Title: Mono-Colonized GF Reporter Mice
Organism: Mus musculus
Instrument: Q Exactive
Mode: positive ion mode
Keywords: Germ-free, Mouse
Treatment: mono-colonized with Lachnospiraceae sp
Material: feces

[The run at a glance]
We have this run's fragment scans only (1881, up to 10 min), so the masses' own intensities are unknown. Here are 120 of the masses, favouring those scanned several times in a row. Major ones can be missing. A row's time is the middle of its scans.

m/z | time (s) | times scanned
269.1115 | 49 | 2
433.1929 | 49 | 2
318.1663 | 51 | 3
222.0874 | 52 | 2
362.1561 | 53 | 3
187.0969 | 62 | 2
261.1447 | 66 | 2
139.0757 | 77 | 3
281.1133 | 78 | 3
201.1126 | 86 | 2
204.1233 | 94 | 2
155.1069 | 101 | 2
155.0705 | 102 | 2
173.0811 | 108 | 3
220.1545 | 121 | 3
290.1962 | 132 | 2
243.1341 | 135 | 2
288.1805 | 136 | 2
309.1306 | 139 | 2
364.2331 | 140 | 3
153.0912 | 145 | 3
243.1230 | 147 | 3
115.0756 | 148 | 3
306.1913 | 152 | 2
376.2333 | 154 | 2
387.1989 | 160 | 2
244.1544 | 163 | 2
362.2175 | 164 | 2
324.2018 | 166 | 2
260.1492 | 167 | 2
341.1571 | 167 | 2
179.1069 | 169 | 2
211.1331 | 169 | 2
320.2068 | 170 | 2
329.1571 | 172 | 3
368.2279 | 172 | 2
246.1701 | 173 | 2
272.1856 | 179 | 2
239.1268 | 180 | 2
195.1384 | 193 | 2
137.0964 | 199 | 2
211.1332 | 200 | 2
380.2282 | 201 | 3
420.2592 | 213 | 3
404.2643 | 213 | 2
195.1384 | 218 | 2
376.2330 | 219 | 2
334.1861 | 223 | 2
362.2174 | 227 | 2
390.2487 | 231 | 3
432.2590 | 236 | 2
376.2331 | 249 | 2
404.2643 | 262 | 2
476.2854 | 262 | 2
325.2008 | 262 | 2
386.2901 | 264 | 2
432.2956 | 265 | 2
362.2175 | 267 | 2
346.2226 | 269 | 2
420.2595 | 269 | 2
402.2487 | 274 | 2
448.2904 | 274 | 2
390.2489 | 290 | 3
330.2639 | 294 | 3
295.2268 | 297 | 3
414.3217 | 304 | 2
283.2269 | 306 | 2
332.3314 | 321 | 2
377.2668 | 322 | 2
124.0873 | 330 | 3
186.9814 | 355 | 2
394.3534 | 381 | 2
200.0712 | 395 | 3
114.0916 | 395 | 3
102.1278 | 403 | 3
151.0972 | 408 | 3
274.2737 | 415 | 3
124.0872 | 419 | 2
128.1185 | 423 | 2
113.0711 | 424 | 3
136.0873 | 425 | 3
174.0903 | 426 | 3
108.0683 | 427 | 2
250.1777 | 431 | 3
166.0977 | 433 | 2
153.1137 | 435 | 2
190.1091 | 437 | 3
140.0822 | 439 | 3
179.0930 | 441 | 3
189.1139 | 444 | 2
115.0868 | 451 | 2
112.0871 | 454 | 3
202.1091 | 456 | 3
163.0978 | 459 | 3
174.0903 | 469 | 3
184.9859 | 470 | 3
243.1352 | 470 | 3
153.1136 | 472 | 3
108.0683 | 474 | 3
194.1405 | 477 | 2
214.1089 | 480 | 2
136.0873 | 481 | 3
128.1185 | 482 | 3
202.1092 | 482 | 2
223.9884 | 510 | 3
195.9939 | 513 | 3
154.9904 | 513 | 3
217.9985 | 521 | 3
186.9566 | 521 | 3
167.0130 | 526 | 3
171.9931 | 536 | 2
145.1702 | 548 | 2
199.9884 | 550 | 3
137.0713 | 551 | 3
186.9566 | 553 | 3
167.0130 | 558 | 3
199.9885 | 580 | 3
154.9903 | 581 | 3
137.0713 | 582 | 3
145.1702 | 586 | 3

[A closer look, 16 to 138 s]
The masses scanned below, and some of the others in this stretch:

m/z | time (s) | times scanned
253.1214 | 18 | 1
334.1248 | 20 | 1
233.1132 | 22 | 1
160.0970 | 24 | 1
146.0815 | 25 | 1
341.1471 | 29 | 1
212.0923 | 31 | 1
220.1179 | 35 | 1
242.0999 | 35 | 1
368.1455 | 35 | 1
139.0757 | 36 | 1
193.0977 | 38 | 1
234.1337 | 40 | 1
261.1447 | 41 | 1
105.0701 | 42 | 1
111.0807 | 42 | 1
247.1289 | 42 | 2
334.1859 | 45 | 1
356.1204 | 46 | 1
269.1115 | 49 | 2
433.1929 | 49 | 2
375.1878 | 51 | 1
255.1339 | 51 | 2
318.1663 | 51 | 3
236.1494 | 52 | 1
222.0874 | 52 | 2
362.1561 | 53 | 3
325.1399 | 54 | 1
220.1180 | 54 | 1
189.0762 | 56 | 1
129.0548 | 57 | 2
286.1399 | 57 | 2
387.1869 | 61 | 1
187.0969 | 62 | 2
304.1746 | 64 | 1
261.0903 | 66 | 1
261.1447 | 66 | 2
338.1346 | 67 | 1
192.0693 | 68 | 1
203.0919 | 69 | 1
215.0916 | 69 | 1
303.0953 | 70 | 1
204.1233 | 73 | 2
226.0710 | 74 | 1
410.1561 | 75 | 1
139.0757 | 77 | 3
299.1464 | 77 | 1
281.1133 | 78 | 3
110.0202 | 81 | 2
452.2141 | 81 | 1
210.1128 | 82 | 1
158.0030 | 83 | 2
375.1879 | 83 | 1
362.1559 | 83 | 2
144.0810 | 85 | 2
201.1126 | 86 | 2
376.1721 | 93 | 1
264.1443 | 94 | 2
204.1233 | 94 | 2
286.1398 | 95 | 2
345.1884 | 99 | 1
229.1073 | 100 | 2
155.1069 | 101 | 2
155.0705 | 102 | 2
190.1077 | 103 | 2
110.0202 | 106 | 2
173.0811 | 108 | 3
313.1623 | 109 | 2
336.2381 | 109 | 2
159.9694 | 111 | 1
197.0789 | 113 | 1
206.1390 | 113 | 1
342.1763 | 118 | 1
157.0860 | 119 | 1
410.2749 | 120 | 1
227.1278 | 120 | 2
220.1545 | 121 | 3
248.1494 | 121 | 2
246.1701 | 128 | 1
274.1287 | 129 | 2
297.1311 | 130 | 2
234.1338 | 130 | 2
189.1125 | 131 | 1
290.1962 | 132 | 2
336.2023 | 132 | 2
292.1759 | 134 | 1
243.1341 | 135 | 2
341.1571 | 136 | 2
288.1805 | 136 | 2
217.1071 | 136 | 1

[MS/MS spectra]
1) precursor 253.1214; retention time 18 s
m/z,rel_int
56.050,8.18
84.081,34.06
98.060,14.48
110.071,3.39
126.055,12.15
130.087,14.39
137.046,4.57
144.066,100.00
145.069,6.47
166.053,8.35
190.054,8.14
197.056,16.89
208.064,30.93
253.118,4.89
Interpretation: Neutral losses: C2H7N to 208.064. By mass alone: 130.087 C6H12NO2+, 84.081 C5H10N+, 56.050 C3H6N+. Possible markers: 84.081 (lysine or pipecolate immonium). Candidate ion formulas, none certain: C9H21N2O4S+, score 0.24.

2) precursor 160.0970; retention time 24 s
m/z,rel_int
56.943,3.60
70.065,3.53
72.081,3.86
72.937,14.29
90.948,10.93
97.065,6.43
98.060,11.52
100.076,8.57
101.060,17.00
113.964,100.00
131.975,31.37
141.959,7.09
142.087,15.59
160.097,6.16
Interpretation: Likely formula C7H13NO3 ([M+H]+, ion C7H14NO3+). Some main peaks are unassigned, so the spectrum may be mixed.

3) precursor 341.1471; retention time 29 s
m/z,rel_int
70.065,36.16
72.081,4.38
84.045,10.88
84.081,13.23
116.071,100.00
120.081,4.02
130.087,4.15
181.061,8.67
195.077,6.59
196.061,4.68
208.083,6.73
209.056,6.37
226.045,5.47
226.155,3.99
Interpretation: Likely formula C14H20N4O6 ([M+H]+, ion C14H21N4O6+).
Peak formulas, by exact mass: 70.065: C4H8N+; 72.081: C4H10N+; 84.045: C4H6NO+; 84.081: C5H10N+; 116.071: C5H10NO2+; 120.081: C8H10N+; 130.087: C6H12NO2+; 181.061: C8H9N2O3+ (C6H12N2O3 lost); 195.077: C9H11N2O3+ (C5H10N2O3 lost); 196.061: C9H10NO4+ (C5H11N3O2 lost); 209.056: C9H9N2O4+ (C5H12N2O2 lost)
Candidates, with the chance of each: NC(=O)CC(NC(=O)C1CCC(=O)N1)C(=O)N1CCCC1C(=O)O as [M+H]+ (in silico): 16%; Glu-Asn-Pro, NC(=O)CC(NC(=O)C(N)CCC(=O)O)C(=O)N1CCCC1C(=O)O as [M+H-H2O]+: 4%; something else: 80%

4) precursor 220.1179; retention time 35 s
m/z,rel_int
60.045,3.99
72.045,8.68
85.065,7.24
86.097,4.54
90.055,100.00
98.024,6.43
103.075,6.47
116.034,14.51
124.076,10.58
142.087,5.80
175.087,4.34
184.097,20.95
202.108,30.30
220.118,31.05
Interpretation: [M+H]+, C9H17NO5, CC(C)(CO)C(O)C(=O)NCCC(=O)O, pantothenic acid [level 2]. Class: Organic oxygen compounds / Organooxygen compounds.
Peak formulas, by exact mass: 72.045: C3H6NO+ (C6H12O4 lost); 85.065: C5H9O+ (C4H9NO4 lost); 86.097: C5H12N+ (C4H6O5 lost); 90.055: C3H8NO2+ (C6H10O3 lost); 98.024: C4H4NO2+; 103.075: C5H11O2+ (C4H7NO3 lost); 116.034: C4H6NO3+ (C5H12O2 lost); 124.076: C7H10NO+; 142.087: C7H12NO2+ (C2H6O3 lost); 184.097: C9H14NO3+ (2 H2O lost); 202.108: C9H16NO4+ (H2O lost); 220.118: precursor

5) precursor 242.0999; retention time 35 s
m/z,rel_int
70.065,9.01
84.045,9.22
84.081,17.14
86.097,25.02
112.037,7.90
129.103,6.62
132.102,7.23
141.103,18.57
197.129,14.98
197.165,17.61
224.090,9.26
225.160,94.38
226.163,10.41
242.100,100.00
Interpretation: Comes out with scan 4, and together they fit one molecule, C9H17NO5, as [M+H]+ there and [M+Na]+ here. The ion is then C9H17NNaO5+.

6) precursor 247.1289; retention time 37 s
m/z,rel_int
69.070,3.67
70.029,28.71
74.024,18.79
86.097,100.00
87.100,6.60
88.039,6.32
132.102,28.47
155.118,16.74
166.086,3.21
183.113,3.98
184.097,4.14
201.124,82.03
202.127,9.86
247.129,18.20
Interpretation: Likely formula C10H18N2O5 ([M+H]+, ion C10H19N2O5+).
Peak formulas, by exact mass: 70.029: C3H4NO+ (C7H15NO4 lost); 74.024: C2H4NO2+ (C8H15NO3 lost); 86.097: C5H12N+ (C5H7NO5 lost); 88.039: C3H6NO2+ (C7H13NO3 lost); 132.102: C6H14NO2+ (C4H5NO3 lost); 155.118: C8H15N2O+ (C2H4O4 lost); 184.097: C9H14NO3+ (CH5NO2 lost); 201.124: C9H17N2O3+ (CH2O2 lost); 247.129: precursor
Candidates for C10H18N2O5 [M+H]+, with the chance of each: beta-Aspartylleucine, CC(C)CC(NC(=O)CC(N)C(=O)O)C(=O)O: 43%; Asp-Ile, CCC(C)C(NC(=O)C(N)CC(=O)O)C(=O)O: 3%; something else: 54%

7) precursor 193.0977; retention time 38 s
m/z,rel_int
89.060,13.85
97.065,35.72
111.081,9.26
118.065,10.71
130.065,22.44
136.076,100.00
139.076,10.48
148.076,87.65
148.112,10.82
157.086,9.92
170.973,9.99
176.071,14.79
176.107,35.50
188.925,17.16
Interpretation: Best ion formula, uncertain: C10H13N2O2+.
Peak formulas, by exact mass: 97.065: C6H9O+ (C4H4N2O lost); 111.081: C7H11O+ (C3H2N2O lost); 118.065: C8H8N+ (C2H5NO2 lost); 130.065: C9H8N+ (CH5NO2 lost); 136.076: C8H10NO+ (C2H3NO lost); 139.076: C8H11O2+ (C2H2N2 lost); 148.076: C9H10NO+ (CH3NO lost); 176.071: C10H10NO2+ (NH3 lost)

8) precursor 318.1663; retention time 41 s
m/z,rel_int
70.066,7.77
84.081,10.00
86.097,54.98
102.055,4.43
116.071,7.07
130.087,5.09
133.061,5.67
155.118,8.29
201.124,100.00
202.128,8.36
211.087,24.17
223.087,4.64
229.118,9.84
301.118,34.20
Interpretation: Likely formula C13H23N3O6 ([M+H]+, ion C13H24N3O6+).
Peak formulas, by exact mass: 70.066: C4H8N+; 84.081: C5H10N+; 86.097: C5H12N+; 102.055: C4H8NO2+; 116.071: C5H10NO2+; 130.087: C6H12NO2+ (C7H12N2O4 lost); 133.061: C4H9N2O3+ (C9H15NO3 lost); 155.118: C8H15N2O+ (C5H9NO5 lost); 201.124: C9H17N2O3+ (C4H7NO3 lost); 229.118: C10H17N2O4+ (C3H7NO2 lost)
Candidates for C13H23N3O6 [M+H]+, with the chance of each: Asp-Ile-Ala, CCC(C)C(NC(=O)C(N)CC(=O)O)C(=O)NC(C)C(=O)O: 16%; Leu-Asp-Ala, CC(C)CC(N)C(=O)NC(CC(=O)O)C(=O)NC(C)C(=O)O: 9%; Asp-Leu-Ala, CC(C)CC(NC(=O)C(N)CC(=O)O)C(=O)NC(C)C(=O)O: 7%; Ile-Asp-Ala, CCC(C)C(N)C(=O)NC(CC(=O)O)C(=O)NC(C)C(=O)O: 4%; something else: 64%

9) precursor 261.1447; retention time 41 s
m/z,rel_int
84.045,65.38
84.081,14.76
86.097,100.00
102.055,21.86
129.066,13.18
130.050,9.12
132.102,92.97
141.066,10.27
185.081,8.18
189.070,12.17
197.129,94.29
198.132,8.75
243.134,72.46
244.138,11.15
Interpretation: Ion formula C11H21N2O5+; adduct and structure open. Class: Carboxylic acids and derivatives.
Peak formulas, by exact mass: 84.045: C4H6NO+ (C7H15NO4 lost); 84.081: C5H10N+ (C6H11NO5 lost); 86.097: C5H12N+ (C6H9NO5 lost); 102.055: C4H8NO2+ (C7H13NO3 lost); 129.066: C5H9N2O2+ (C6H12O3 lost); 130.050: C5H8NO3+ (C6H13NO2 lost); 132.102: C6H14NO2+ (C5H7NO3 lost); 141.066: C6H9N2O2+ (C5H12O3 lost); 185.081: C9H13O4+ (C2H8N2O lost); 197.129: C10H17N2O2+ (CH2O2 + H2O lost); 243.134: C11H19N2O4+ (H2O lost)

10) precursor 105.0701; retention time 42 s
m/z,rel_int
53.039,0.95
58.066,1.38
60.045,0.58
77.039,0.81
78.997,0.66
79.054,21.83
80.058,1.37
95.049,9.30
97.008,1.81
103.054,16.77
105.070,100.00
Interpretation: Ion formula C8H9+; adduct and structure open.

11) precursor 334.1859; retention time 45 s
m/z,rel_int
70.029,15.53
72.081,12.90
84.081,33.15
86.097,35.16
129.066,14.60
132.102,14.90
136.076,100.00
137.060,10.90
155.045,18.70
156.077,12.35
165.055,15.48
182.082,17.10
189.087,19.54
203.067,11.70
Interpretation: Best ion formula, uncertain: C15H28NO7+. This spectrum alone may not be enough to confirm it.
Peak formulas, by exact mass: 70.029: C3H4NO+; 72.081: C4H10N+; 84.081: C5H10N+; 86.097: C5H12N+; 132.102: C6H14NO2+; 136.076: C8H10NO+; 137.060: C8H9O2+; 165.055: C9H9O3+; 182.082: C9H12NO3+

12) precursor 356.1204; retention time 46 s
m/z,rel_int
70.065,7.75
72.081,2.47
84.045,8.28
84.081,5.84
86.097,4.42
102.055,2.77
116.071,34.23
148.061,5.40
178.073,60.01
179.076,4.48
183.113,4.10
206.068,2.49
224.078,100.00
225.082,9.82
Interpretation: Likely formula C13H17N5O7 ([M+H]+, ion C13H18N5O7+). Class: Purine nucleosides.
Peak formulas, by exact mass: 70.065: C4H8N+; 84.045: C4H6NO+; 84.081: C5H10N+; 86.097: C5H12N+; 116.071: C5H10NO2+; 148.061: C5H10NO4+; 178.073: C7H8N5O+ (C6H10O6 lost); 183.113: C9H15N2O2+ (C4H3N3O5 lost); 224.078: C8H10N5O3+ (C5H8O4 lost)
Candidates for C13H17N5O7 [M+H]+, with the chance of each: CC(Nc1nc(O)c2ncn(C3OC(CO)C(O)C3O)c2n1)C(=O)O: 39%; CC(C(=O)O)C12N=CN(C3OC(CO)C(O)C3O)C1=NC(=N)NC2=O: 4%; something else: 57%

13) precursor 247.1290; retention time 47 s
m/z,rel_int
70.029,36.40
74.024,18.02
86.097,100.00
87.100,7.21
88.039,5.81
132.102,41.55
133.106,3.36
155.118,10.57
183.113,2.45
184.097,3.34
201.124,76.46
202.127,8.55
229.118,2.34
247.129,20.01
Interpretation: Likely formula C10H18N2O5 ([M+H]+, ion C10H19N2O5+).
Peak formulas, by exact mass: 70.029: C3H4NO+ (C7H15NO4 lost); 74.024: C2H4NO2+ (C8H15NO3 lost); 86.097: C5H12N+ (C5H7NO5 lost); 88.039: C3H6NO2+ (C7H13NO3 lost); 132.102: C6H14NO2+ (C4H5NO3 lost); 155.118: C8H15N2O+ (C2H4O4 lost); 201.124: C9H17N2O3+ (CH2O2 lost); 247.129: precursor
Candidates for C10H18N2O5 [M+H]+, with the chance of each: beta-Aspartylleucine, CC(C)CC(NC(=O)CC(N)C(=O)O)C(=O)O: 43%; Asp-Ile, CCC(C)C(NC(=O)C(N)CC(=O)O)C(=O)O: 3%; something else: 54%

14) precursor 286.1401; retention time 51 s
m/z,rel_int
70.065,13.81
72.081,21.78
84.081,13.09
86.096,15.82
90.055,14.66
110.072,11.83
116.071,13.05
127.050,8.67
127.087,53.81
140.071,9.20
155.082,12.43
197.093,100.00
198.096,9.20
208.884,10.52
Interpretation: Best ion formula, uncertain: C12H20N3O5+.
Peak formulas, by exact mass: 70.065: C4H8N+; 72.081: C4H10N+; 84.081: C5H10N+; 86.096: C5H12N+; 90.055: C3H8NO2+ (C9H12N2O3 lost); 110.072: C5H8N3+ (C7H12O5 lost); 116.071: C5H10NO2+ (C7H10N2O3 lost); 127.050: C5H7N2O2+ (C7H13NO3 lost); 127.087: C6H11N2O+ (C6H9NO4 lost); 140.071: C7H10NO2+ (C5H10N2O3 lost); 155.082: C7H11N2O2+ (C5H9NO3 lost); 197.093: C9H13N2O3+ (C3H7NO2 lost)
Candidates for C12H19N3O5 [M+H]+, with the chance of each: Glycyl-prolyl-hydroxyproline, NCC(=O)N1CCCC1C(=O)N1CC(O)CC1C(=O)O: 22%; CC(NC(=O)CC1N=C(O)C(C(C)C)N=C1O)C(=O)O (in silico): 6%; something else: 72%

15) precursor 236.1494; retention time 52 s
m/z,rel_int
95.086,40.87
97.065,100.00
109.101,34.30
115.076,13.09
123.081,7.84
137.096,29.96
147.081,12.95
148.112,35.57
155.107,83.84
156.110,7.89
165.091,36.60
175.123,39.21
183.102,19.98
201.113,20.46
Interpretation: Likely formula C10H18O5 ([M+NH4]+, ion C10H22NO5+).
Peak formulas, by exact mass: 95.086: C7H11+; 97.065: C6H9O+; 109.101: C8H13+; 115.076: C6H11O2+ (C4H11NO3 lost); 137.096: C9H13O+; 147.081: C10H11O+; 155.107: C9H15O2+; 165.091: C10H13O2+; 183.102: C10H15O3+ (2 H2O + NH3 lost); 201.113: C10H17O4+ (H2O + NH3 lost)

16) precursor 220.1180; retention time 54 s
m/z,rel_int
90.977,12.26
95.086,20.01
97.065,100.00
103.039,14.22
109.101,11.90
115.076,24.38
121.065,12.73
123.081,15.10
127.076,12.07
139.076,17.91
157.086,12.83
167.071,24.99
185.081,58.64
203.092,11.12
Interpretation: Ion formula C9H18NO5+; adduct and structure open.
Peak formulas, by exact mass: 95.086: C7H11+ (C2H7NO5 lost); 97.065: C6H9O+ (C3H9NO4 lost); 103.039: C4H7O3+ (C5H11NO2 lost); 109.101: C8H13+ (CH5NO5 lost); 115.076: C6H11O2+ (C3H7NO3 lost); 121.065: C8H9O+; 127.076: C7H11O2+ (C2H7NO3 lost); 139.076: C8H11O2+; 157.086: C8H13O3+ (CH5NO2 lost); 167.071: C9H11O3+ (2 H2O + NH3 lost); 185.081: C9H13O4+ (H2O + NH3 lost); 203.092: C9H15O5+ (NH3 lost)

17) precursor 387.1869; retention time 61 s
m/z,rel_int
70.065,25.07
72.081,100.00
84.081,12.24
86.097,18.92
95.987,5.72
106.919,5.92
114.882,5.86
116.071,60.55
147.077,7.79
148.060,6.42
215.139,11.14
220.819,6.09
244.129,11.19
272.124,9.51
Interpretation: Likely formula C16H26N4O7 ([M+H]+, ion C16H27N4O7+).
Peak formulas, by exact mass: 70.065: C4H8N+; 72.081: C4H10N+; 84.081: C5H10N+; 86.097: C5H12N+; 116.071: C5H10NO2+; 147.077: C5H11N2O3+; 148.060: C5H10NO4+; 215.139: C10H19N2O3+ (C6H8N2O4 lost); 244.129: C10H18N3O4+ (C6H9NO3 lost); 272.124: C11H18N3O5+ (C5H9NO2 lost)
Candidates for C16H26N4O7 [M+H]+, with the chance of each: CC(C)C(NC(=O)C(CC(=O)O)NC(=O)CN)C(=O)N1CCCC1C(=O)O (in silico): 14%; something else: 86%

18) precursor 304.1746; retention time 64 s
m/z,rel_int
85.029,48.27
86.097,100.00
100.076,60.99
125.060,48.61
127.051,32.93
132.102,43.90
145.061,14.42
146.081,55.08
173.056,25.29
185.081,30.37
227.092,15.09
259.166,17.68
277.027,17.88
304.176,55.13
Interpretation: Lipid: CAR 7:1;O2 (C14H25NO6, [M+H]+). The places of the oxygens and of any double bond are not determined.
Peak formulas, by exact mass: 85.029: C4H5O2+; 86.097: C5H12N+; 100.076: C5H10NO+; 125.060: C7H9O2+ (C7H17NO4 lost); 132.102: C6H14NO2+ (C8H12O4 lost); 146.081: C6H12NO3+ (C8H14O3 lost); 185.081: C9H13O4+ (C5H13NO2 lost); 227.092: C11H15O5+; 304.176: precursor

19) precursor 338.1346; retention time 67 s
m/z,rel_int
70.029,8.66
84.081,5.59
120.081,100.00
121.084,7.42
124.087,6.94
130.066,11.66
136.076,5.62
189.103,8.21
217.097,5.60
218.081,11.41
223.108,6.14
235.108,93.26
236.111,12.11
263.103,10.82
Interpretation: [M+H]+ of C15H19N3O6; a weak lead is Asp-Phe-Gly, NC(CC(=O)O)C(=O)NC(Cc1ccccc1)C(=O)NCC(=O)O or something close to it.
Peak formulas, by exact mass: 70.029: C3H4NO+; 84.081: C5H10N+; 120.081: C8H10N+; 124.087: C6H10N3+; 130.066: C9H8N+; 136.076: C8H10NO+; 189.103: C11H13N2O+ (C4H7NO5 lost); 217.097: C12H13N2O2+ (C3H7NO4 lost); 218.081: C12H12NO3+ (C3H8N2O3 lost); 223.108: C11H15N2O3+ (C4H5NO3 lost); 235.108: C12H15N2O3+ (C3H5NO3 lost); 263.103: C13H15N2O4+ (C2H5NO2 lost)
Candidates for C15H19N3O6 [M+H]+, with the chance of each: Asp-Phe-Gly, NC(CC(=O)O)C(=O)NC(Cc1ccccc1)C(=O)NCC(=O)O: 10%; something else: 90%

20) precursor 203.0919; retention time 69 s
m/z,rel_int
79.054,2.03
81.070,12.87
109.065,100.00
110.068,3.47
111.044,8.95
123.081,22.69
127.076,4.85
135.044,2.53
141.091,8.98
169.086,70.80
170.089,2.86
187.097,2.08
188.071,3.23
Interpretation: Ion formula C9H15O5+; adduct and structure open. Another ion of the same compound would help confirm this.
Peak formulas, by exact mass: 81.070: C6H9+ (C3H6O5 lost); 109.065: C7H9O+ (C2H6O4 lost); 111.044: C6H7O2+ (C3H8O3 lost); 127.076: C7H11O2+ (C2H4O3 lost); 141.091: C8H13O2+ (CH2O3 lost)

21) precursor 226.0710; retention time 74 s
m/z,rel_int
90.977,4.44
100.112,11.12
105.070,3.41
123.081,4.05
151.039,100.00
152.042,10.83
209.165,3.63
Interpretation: Ion formula C10H12NO5+; adduct and structure open. Class: Carboxylic acids and derivatives.
Peak formulas, by exact mass: 151.039: C8H7O3+ (C2H5NO2 lost)

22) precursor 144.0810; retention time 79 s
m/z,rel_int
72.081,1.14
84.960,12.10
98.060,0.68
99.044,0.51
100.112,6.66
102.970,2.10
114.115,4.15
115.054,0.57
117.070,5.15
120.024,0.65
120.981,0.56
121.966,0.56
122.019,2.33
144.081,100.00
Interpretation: Best ion formula, uncertain: C10H10N+. Another ion of the same compound would help confirm this.

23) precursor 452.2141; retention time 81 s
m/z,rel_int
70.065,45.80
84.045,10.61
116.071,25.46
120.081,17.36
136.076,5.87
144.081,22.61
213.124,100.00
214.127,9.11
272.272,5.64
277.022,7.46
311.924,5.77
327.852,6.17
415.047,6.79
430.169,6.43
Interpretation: Likely formula C20H29N5O7 ([M+H]+, ion C20H30N5O7+).
Peak formulas, by exact mass: 70.065: C4H8N+; 84.045: C4H6NO+; 116.071: C5H10NO2+; 120.081: C8H10N+; 136.076: C8H10NO+; 144.081: C10H10N+; 213.124: C10H17N2O3+
Candidates for C20H29N5O7 [M+H]+, with the chance of each: NC(=O)CCC(NC(=O)C1CCC(=O)N1)C(=O)N1CCCC1C(=O)N1CCCC1C(=O)O (in silico): 13%; something else: 87%

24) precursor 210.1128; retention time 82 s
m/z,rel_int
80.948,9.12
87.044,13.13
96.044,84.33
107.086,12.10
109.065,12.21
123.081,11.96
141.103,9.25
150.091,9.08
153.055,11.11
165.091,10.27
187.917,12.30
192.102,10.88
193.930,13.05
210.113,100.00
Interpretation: Ion formula C11H16NO3+; adduct and structure open.
Peak formulas, by exact mass: 87.044: C4H7O2+ (C7H9NO lost); 96.044: C5H6NO+ (C6H10O2 lost); 107.086: C8H11+ (C3H5NO3 lost); 109.065: C7H9O+ (C4H7NO2 lost); 150.091: C9H12NO+ (C2H4O2 lost); 153.055: C8H9O3+ (C3H7N lost); 165.091: C10H13O2+ (CH3NO lost); 192.102: C11H14NO2+ (H2O lost); 210.113: precursor
Candidates for C11H15NO3 [M+H]+, with the chance of each: CN1C(=O)C2(C)C3CCC(O3)C2(C)C1=O: 19%; something else: 81%

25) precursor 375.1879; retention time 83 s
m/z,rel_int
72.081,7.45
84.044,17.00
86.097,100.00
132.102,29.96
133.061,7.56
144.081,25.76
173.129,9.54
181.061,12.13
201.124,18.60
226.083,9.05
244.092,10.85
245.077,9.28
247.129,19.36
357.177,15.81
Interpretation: Likely formula C15H26N4O7 ([M+H]+, ion C15H27N4O7+). Class: Carboxylic acids and derivatives.
Peak formulas, by exact mass: 72.081: C4H10N+; 84.044: C4H6NO+; 86.097: C5H12N+; 132.102: C6H14NO2+; 133.061: C4H9N2O3+; 144.081: C10H10N+; 173.129: C8H17N2O2+; 181.061: C8H9N2O3+ (C7H18N2O4 lost); 201.124: C9H17N2O3+ (C6H10N2O4 lost); 226.083: C9H12N3O4+ (C6H15NO3 lost); 244.092: C9H14N3O5+ (C6H13NO2 lost); 245.077: C9H13N2O6+ (C6H14N2O lost); 247.129: C10H19N2O5+ (C5H8N2O2 lost); 357.177: C15H25N4O6+ (H2O lost)

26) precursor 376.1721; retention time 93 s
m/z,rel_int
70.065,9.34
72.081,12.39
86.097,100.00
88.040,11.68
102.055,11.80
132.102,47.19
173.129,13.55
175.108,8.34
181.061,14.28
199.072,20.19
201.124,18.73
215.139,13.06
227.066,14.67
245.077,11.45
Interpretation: [M+H]+ of C15H25N3O8; a weak lead is Glu-Asp-Ile, CCC(C)C(NC(=O)C(CC(=O)O)NC(=O)C(N)CCC(=O)O)C(=O)O or something close to it. Class: Polypeptides.
Peak formulas, by exact mass: 70.065: C4H8N+; 72.081: C4H10N+; 86.097: C5H12N+; 88.040: C3H6NO2+; 102.055: C4H8NO2+; 132.102: C6H14NO2+; 173.129: C8H17N2O2+; 175.108: C7H15N2O3+; 181.061: C8H9N2O3+ (C7H17NO5 lost); 199.072: C8H11N2O4+ (C7H15NO4 lost); 201.124: C9H17N2O3+ (C6H9NO5 lost); 215.139: C10H19N2O3+ (C5H7NO5 lost); 227.066: C9H11N2O5+ (C6H15NO3 lost); 245.077: C9H13N2O6+ (C6H13NO2 lost)
Candidates for C15H25N3O8 [M+H]+, with the chance of each: Glu-Asp-Ile, CCC(C)C(NC(=O)C(CC(=O)O)NC(=O)C(N)CCC(=O)O)C(=O)O: 28%; Glu-Asp-Leu, CC(C)CC(NC(=O)C(CC(=O)O)NC(=O)C(N)CCC(=O)O)C(=O)O: 5%; something else: 67%

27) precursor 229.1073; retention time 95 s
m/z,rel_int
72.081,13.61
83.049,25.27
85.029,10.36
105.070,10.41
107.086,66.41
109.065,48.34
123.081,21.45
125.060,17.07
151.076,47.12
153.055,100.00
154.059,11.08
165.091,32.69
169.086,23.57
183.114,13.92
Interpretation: Likely formula C11H16O5 ([M+H]+, ion C11H17O5+).
Peak formulas, by exact mass: 83.049: C5H7O+ (C6H10O4 lost); 85.029: C4H5O2+ (C7H12O3 lost); 105.070: C8H9+ (C3H8O5 lost); 107.086: C8H11+ (C3H6O5 lost); 109.065: C7H9O+ (C4H8O4 lost); 125.060: C7H9O2+ (C4H8O3 lost); 151.076: C9H11O2+ (C2H6O3 lost); 153.055: C8H9O3+ (C3H8O2 lost); 165.091: C10H13O2+ (CH2O2 + H2O lost); 169.086: C9H13O3+ (C2H4O2 lost)

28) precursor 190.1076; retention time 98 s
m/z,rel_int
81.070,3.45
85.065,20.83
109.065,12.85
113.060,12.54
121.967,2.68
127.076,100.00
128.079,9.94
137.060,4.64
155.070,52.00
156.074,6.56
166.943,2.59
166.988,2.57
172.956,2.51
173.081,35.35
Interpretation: Ion formula C8H16NO4+; adduct and structure open.
Peak formulas, by exact mass: 85.065: C5H9O+ (C3H7NO3 lost); 109.065: C7H9O+; 113.060: C6H9O2+ (C2H7NO2 lost); 127.076: C7H11O2+ (CH5NO2 lost); 137.060: C8H9O2+ (2 H2O + NH3 lost); 155.070: C8H11O3+ (H2O + NH3 lost); 173.081: C8H13O4+ (NH3 lost)

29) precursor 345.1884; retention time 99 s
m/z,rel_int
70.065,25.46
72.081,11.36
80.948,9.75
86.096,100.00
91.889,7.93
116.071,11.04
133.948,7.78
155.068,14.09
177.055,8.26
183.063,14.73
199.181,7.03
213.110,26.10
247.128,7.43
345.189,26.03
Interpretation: By mass alone: 116.071 C5H10NO2+, 86.096 C5H12N+, 72.081 C4H10N+, 70.065 C4H8N+. Possible markers: 86.096 (leucine or isoleucine immonium), 70.065 (proline immonium).

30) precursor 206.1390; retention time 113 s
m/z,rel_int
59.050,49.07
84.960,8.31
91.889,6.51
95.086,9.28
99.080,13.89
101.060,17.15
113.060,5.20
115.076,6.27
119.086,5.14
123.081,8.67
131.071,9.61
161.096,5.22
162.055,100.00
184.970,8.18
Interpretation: Likely formula C9H16O4 ([M+NH4]+, ion C9H20NO4+). Some main peaks are unassigned, so the spectrum may be mixed.

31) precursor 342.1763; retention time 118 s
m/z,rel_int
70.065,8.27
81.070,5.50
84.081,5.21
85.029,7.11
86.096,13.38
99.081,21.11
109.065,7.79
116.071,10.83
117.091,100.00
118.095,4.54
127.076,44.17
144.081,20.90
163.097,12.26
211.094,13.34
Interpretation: Ion formula C13H28NO9+; adduct and structure open. Class: Fatty Acyls.
Peak formulas, by exact mass: 81.070: C6H9+; 85.029: C4H5O2+; 99.081: C6H11O+; 109.065: C7H9O+; 117.091: C6H13O2+; 127.076: C7H11O2+; 163.097: C7H15O4+ (C6H13NO5 lost)

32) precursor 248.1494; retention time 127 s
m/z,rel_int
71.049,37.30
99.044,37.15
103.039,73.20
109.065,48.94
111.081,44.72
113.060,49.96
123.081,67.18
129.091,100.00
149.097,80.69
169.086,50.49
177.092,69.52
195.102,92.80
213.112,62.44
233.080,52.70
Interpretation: Ion formula C11H22NO5+; adduct and structure open. This scan alone may not settle the call.
Peak formulas, by exact mass: 71.049: C4H7O+ (C7H15NO4 lost); 99.044: C5H7O2+ (C6H15NO3 lost); 103.039: C4H7O3+ (C7H15NO2 lost); 109.065: C7H9O+; 111.081: C7H11O+ (C4H11NO4 lost); 113.060: C6H9O2+ (C5H13NO3 lost); 129.091: C7H13O2+ (C4H9NO3 lost); 149.097: C10H13O+; 169.086: C9H13O3+; 177.092: C11H13O2+; 195.102: C11H15O3+ (2 H2O + NH3 lost); 213.112: C11H17O4+ (H2O + NH3 lost)

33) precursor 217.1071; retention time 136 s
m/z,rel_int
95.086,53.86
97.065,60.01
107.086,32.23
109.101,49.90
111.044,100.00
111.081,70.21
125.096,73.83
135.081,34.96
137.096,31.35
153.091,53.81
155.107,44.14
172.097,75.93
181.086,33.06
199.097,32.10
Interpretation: Neutral losses: H2O to 199.097, 2 H2O to 181.086, CH2O2 + H2O to 153.091. By mass alone: 172.097 C8H14NO3+, 155.107 C9H15O2+, 137.096 C9H13O+, 125.096 C8H13O+, 111.081 C7H11O+, 111.044 C6H7O2+, 109.101 C8H13+, 107.086 C8H11+, 97.065 C6H9O+, 95.086 C7H11+.

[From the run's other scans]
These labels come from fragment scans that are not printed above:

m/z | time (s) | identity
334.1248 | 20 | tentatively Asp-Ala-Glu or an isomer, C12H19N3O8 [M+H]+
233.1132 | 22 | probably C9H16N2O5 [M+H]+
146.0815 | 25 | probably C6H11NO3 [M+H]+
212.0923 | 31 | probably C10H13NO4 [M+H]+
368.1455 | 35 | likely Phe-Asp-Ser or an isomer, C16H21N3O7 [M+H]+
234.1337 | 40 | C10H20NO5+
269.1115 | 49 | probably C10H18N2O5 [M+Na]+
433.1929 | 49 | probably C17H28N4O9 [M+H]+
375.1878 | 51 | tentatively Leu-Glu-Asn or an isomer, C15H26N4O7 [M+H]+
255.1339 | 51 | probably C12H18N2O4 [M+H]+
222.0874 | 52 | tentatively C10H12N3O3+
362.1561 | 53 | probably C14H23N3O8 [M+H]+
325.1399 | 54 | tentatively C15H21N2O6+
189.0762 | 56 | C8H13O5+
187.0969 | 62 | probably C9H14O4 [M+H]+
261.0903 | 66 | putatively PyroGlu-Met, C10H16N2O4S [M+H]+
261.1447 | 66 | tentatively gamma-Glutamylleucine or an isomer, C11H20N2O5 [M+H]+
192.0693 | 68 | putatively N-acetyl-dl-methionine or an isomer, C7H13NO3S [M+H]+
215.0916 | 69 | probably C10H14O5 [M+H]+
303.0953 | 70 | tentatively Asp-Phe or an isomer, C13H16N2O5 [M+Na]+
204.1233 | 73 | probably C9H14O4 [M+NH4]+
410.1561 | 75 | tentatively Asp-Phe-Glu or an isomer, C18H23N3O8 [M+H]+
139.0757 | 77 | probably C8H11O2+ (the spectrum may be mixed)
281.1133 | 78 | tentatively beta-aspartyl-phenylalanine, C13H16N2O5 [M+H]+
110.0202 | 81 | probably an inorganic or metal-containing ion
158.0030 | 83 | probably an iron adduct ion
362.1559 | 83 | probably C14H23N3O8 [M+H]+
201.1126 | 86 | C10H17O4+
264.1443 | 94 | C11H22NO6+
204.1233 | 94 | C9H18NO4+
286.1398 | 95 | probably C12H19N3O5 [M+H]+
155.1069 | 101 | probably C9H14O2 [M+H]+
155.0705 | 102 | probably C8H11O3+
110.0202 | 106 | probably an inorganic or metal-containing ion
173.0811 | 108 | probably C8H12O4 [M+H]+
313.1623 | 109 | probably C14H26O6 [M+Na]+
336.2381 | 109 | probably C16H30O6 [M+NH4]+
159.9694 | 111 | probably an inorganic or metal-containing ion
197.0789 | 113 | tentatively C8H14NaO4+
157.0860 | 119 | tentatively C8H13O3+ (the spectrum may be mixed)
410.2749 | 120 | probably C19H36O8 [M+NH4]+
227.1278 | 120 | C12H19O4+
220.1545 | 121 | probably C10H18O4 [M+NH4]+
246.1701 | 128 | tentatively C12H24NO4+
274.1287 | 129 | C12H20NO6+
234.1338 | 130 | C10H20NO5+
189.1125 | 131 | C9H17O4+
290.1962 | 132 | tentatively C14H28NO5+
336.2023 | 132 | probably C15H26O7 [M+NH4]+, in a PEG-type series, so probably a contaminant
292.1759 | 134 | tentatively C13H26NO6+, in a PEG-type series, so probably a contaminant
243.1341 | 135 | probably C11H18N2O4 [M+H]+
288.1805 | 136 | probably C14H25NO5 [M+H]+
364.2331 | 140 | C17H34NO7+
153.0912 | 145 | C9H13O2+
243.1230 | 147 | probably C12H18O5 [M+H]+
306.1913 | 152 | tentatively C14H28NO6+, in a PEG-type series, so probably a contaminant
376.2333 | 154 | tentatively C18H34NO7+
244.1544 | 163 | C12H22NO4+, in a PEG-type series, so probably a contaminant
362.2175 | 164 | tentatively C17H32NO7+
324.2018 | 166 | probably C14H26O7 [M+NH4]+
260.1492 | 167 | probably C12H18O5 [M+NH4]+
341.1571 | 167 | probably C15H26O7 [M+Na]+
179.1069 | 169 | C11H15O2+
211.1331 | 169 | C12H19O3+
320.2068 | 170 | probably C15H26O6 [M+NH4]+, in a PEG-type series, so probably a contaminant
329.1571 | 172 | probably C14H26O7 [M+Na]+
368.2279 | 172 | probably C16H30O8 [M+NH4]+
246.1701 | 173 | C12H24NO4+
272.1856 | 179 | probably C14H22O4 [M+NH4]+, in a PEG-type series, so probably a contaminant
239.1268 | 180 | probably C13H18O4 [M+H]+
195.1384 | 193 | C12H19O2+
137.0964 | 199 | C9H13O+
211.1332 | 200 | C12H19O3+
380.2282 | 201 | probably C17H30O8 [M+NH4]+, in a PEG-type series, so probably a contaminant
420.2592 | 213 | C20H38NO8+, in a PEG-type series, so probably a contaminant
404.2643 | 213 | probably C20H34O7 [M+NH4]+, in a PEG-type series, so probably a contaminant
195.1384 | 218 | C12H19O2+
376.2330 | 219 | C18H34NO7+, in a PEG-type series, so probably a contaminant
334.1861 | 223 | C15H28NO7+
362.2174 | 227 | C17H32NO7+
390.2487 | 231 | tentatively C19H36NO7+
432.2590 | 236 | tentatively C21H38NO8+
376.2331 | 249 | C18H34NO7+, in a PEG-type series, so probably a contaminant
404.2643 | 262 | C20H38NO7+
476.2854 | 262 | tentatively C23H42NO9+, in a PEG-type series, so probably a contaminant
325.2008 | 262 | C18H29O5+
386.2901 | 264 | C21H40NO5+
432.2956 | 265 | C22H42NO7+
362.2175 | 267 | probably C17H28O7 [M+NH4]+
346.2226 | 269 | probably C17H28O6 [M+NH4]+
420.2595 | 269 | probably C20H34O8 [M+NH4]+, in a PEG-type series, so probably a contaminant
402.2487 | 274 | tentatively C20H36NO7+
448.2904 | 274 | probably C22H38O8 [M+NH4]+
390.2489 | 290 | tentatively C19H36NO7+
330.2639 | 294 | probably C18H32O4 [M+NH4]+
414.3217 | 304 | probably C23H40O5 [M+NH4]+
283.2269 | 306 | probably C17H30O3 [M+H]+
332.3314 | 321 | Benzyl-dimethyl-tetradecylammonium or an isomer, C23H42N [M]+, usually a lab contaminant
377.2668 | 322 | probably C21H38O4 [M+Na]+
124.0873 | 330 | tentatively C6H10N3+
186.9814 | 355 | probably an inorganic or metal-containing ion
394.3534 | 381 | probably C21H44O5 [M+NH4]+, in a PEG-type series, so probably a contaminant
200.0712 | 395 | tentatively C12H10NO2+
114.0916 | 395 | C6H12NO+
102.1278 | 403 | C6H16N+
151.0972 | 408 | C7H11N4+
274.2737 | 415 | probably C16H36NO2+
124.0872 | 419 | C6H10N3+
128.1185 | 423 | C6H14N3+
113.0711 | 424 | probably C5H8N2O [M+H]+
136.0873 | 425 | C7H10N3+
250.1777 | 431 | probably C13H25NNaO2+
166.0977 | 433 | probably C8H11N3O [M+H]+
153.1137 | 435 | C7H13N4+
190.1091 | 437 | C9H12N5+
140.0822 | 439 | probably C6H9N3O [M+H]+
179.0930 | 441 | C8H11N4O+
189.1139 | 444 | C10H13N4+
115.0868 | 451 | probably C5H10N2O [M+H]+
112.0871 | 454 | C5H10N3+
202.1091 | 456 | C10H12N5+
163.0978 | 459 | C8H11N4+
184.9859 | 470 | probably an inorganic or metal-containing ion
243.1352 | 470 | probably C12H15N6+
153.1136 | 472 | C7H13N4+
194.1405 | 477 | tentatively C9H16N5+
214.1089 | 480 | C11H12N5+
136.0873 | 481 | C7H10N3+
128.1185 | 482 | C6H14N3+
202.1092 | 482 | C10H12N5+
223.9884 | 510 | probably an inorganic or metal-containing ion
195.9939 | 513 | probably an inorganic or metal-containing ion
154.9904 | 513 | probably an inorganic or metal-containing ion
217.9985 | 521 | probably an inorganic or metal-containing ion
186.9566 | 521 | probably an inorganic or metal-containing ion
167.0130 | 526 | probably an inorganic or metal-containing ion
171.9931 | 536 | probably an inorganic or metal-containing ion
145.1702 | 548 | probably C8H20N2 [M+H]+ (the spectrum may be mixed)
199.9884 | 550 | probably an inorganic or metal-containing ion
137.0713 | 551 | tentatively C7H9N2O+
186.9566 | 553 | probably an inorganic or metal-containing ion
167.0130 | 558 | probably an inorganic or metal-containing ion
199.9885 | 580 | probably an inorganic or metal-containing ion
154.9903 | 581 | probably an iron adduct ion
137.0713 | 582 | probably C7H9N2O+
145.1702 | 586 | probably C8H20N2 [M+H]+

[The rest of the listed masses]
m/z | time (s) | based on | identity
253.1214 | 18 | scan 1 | not assigned
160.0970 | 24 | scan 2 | probably C7H13NO3 [M+H]+ (the spectrum may be mixed)
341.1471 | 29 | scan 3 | probably C14H20N4O6 [M+H]+
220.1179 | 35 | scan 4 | putatively pantothenic acid, C9H17NO5 [M+H]+
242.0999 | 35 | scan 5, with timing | probably [M+Na]+ of the molecule that gives 220.1179 (putatively pantothenic acid)
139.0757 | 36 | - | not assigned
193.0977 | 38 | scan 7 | tentatively C10H13N2O2+
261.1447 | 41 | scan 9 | C11H21N2O5+
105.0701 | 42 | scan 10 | probably C8H9+
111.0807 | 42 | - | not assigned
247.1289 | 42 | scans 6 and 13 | probably C10H18N2O5 [M+H]+
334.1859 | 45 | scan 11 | tentatively C15H28NO7+
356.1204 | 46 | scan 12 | probably C13H17N5O7 [M+H]+
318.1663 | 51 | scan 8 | probably C13H23N3O6 [M+H]+
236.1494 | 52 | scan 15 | probably C10H18O5 [M+NH4]+
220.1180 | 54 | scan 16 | C9H18NO5+
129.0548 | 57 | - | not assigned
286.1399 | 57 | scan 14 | tentatively C12H20N3O5+
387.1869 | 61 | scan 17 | probably C16H26N4O7 [M+H]+
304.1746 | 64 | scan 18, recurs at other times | CAR 7:1;O2, C14H25NO6 [M+H]+ (perhaps background, or a peak's tail)
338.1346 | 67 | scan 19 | tentatively Asp-Phe-Gly or an isomer, C15H19N3O6 [M+H]+
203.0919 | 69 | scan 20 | probably C9H15O5+
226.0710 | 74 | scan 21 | C10H12NO5+
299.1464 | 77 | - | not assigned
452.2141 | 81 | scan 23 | probably C20H29N5O7 [M+H]+
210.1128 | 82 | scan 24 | C11H16NO3+
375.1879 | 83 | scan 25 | probably C15H26N4O7 [M+H]+
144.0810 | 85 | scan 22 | tentatively C10H10N+
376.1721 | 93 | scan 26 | tentatively Glu-Asp-Ile or an isomer, C15H25N3O8 [M+H]+
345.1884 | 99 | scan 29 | not assigned
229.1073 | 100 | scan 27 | probably C11H16O5 [M+H]+
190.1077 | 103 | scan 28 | C8H16NO4+
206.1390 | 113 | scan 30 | probably C9H16O4 [M+NH4]+ (the spectrum may be mixed)
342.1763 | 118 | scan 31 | C13H28NO9+
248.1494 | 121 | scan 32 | probably C11H22NO5+, in a PEG-type series, so probably a contaminant
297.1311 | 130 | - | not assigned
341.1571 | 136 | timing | probably [M+Na]+ of the molecule that gives 336.2023 (C15H26O7), in a PEG-type series, so probably a contaminant
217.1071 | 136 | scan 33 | not assigned
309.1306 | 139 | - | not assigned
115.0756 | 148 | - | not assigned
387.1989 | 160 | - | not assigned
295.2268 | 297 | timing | probably [M+H-H2O]+ of the molecule that gives 330.2639 (C18H32O4)
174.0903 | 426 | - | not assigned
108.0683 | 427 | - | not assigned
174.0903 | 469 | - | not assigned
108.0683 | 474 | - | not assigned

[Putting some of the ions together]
- At 35 s, 2 masses probably come from one molecule, putatively pantothenic acid (C9H17NO5): 220.1179 [M+H]+ and 242.0999 [M+Na]+.
- At 132 s, 2 masses probably come from one molecule, C15H26O7, in a PEG-type series, so probably a contaminant: 336.2023 [M+NH4]+ and 341.1571 [M+Na]+.
- At 294 s, 2 masses probably come from one molecule, C18H32O4: 330.2639 [M+NH4]+ and 295.2268 [M+H-H2O]+.